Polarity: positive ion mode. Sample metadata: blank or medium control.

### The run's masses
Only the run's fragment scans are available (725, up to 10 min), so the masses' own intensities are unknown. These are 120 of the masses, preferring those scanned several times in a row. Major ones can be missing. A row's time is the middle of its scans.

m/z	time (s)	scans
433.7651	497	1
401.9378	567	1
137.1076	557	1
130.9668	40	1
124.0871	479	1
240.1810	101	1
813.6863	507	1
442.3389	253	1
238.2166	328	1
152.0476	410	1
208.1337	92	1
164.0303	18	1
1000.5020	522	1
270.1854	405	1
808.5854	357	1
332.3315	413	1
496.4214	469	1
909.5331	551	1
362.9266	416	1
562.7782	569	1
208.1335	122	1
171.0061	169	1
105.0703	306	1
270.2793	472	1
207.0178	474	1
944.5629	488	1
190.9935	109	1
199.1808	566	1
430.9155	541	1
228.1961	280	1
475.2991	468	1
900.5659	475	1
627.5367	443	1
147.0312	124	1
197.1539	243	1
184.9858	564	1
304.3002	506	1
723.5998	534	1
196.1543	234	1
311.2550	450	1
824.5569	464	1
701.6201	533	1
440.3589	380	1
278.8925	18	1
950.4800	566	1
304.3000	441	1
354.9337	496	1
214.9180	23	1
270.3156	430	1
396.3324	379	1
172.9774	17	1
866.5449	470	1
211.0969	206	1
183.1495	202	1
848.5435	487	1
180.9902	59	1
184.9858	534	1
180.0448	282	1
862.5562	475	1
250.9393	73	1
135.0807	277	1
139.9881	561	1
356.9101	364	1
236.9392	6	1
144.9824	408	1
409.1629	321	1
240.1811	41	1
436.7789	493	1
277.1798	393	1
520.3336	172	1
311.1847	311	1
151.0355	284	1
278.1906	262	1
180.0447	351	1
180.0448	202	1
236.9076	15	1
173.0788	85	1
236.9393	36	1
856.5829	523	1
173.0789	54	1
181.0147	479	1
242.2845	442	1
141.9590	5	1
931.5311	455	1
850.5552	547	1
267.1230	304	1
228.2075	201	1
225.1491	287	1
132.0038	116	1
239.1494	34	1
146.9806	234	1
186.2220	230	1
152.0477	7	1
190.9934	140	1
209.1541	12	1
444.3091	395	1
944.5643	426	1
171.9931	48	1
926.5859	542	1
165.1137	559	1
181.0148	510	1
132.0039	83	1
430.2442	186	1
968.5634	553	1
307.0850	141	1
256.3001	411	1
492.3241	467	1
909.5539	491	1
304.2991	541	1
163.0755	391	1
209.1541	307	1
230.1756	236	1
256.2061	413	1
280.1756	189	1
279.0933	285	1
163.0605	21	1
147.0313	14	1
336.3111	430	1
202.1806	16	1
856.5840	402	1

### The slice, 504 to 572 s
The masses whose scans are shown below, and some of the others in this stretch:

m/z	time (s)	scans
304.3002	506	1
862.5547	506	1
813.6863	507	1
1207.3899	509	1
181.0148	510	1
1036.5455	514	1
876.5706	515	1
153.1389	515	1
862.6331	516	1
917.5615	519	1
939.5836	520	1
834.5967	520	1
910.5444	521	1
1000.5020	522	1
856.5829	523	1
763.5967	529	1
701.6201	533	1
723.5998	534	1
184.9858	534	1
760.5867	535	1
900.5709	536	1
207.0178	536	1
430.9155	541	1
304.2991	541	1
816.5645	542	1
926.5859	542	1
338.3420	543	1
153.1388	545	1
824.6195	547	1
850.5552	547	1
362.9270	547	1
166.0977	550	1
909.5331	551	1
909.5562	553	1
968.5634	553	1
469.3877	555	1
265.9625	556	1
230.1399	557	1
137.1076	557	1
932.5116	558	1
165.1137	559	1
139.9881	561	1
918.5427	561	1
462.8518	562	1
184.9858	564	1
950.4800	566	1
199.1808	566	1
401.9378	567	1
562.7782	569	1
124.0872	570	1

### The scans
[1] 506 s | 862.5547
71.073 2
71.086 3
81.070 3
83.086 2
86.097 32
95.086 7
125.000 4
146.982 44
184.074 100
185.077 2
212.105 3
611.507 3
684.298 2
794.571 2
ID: Ion formula probably C46H82NNaO10P+. Another ion of the same compound would help confirm this. Estimated probability 0.55.

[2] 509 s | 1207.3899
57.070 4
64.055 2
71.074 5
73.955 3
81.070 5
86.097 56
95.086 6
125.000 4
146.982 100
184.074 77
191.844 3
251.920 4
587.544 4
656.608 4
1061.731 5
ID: Not annotated.

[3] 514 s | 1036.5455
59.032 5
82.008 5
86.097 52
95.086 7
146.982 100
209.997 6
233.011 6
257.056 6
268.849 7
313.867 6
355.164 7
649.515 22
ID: No confident match or formula.

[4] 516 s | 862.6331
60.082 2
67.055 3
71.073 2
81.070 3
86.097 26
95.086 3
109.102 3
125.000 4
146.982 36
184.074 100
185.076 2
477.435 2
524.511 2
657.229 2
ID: Assigned ions: 184.074 C5H15NO4P+, 86.097 C5H12N+. C50H89NO8P+; most likely C50H88NO8P as [M+H]+. No structure assigned. Estimated probability 0.89.

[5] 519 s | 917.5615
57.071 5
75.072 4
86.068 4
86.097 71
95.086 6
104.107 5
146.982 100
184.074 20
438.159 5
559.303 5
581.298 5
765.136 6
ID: Not annotated.

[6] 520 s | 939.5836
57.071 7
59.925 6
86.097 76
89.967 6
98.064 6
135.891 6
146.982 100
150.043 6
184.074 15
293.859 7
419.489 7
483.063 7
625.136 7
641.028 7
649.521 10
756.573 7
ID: No confident match or formula.

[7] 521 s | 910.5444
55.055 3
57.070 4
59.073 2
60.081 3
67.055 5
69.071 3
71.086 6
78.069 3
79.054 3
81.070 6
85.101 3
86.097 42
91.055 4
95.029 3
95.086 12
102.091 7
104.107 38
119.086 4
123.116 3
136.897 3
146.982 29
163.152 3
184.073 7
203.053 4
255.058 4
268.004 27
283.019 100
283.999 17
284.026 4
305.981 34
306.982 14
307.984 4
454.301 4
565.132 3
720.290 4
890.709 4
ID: Unassigned.

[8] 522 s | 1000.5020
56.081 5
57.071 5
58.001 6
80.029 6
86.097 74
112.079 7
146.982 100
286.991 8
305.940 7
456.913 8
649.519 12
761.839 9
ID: Unassigned.

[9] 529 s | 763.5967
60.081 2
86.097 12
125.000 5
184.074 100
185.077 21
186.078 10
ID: Peaks explained: 184.074 C5H15NO4P+, 86.097 C5H12N+. Ion formula probably C41H84N2O8P+. Estimated probability 0.68.

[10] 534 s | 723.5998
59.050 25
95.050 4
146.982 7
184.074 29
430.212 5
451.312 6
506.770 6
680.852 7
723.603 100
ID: Unknown.

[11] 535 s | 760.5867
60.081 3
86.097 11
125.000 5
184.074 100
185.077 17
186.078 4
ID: PC 34:1, C42H82NO8P, [M+H]+; phosphatidylcholine by its class-specific fragments.

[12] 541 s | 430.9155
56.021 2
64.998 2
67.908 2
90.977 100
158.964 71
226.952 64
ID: Likely salt cluster ion. Estimated probability 0.84.

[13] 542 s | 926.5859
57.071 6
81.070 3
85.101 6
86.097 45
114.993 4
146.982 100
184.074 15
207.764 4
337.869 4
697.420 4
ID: Unassigned.

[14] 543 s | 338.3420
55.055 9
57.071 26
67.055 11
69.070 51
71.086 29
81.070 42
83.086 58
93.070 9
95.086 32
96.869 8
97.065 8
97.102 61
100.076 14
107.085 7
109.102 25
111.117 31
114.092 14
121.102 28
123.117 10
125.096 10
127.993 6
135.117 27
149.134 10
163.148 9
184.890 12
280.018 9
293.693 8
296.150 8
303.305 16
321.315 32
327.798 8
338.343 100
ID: Peaks explained: 97.102 C7H13+, 83.086 C6H11+, 69.070 C5H9+. Lipid FA 22:1 amide (C22H43NO, [M+H]+), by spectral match. Class: fatty acid amide.

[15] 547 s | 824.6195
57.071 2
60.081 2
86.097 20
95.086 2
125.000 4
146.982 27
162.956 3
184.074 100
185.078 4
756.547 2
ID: Assigned product ions: 184.074 C5H15NO4P+, 125.000 C2H6O4P+, 86.097 C5H12N+. C47H87NO8P+; most likely C47H86NO8P as [M+H]+. No structure assigned. Estimated probability 0.95. Likely class: Glycerophospholipids.

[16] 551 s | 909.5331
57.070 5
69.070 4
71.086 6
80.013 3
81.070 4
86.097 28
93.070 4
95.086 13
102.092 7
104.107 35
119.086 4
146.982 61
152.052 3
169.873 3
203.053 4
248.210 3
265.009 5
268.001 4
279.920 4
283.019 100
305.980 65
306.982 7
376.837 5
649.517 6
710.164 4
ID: No annotation.

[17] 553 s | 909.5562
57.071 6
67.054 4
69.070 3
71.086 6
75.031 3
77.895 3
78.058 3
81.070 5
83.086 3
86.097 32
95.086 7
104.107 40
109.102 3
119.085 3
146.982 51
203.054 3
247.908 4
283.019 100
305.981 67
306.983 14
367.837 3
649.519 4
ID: Unknown.

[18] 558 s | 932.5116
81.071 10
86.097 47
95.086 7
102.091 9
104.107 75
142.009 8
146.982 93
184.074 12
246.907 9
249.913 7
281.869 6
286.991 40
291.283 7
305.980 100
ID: Unknown.

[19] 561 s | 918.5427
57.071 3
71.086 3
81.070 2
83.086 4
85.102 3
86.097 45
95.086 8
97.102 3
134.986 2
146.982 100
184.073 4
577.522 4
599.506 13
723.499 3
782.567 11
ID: Unassigned.

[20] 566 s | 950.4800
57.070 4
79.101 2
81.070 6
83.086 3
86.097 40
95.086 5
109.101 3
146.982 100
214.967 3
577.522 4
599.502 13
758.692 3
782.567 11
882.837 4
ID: Unknown.

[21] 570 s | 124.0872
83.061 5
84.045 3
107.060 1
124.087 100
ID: Peaks explained: 107.060 C6H7N2+, 83.061 C4H7N2+. The ion is C6H10N3+. Estimated probability 1.00. Likely class: Diazines.

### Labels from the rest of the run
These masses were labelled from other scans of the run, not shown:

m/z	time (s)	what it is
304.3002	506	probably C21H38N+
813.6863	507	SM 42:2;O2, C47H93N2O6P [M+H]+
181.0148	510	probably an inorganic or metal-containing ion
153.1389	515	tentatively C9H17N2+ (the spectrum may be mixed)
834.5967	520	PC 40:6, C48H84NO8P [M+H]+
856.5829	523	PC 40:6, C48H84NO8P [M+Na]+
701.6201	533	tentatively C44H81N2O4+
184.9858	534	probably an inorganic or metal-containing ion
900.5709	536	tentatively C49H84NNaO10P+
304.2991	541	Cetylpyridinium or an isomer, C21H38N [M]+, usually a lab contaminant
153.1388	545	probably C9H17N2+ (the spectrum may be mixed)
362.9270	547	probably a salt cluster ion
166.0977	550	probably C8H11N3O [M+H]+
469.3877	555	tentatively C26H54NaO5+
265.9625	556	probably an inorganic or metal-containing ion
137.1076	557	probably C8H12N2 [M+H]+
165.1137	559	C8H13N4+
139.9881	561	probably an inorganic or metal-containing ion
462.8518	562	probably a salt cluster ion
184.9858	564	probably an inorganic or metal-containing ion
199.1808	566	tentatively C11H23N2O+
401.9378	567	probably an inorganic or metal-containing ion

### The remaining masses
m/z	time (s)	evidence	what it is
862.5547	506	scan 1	tentatively C46H82NNaO10P+
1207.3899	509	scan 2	unknown
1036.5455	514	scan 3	unknown
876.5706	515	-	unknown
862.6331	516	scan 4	probably C50H88NO8P [M+H]+
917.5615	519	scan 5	unknown
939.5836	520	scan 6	unknown
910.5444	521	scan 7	unknown
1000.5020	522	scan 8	unknown
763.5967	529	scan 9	tentatively C41H84N2O8P+
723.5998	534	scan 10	unknown
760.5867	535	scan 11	PC 34:1, C42H82NO8P [M+H]+
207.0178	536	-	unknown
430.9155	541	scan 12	probably a salt cluster ion
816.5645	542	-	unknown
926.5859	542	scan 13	unknown
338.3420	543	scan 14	putatively FA 22:1 amide, C22H43NO [M+H]+, usually a lab contaminant
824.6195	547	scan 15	probably C47H86NO8P [M+H]+
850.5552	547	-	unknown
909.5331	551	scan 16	unknown
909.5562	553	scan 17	unknown
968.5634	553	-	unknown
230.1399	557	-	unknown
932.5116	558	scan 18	unknown
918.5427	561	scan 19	unknown
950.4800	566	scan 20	unknown
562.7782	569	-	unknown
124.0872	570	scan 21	C6H10N3+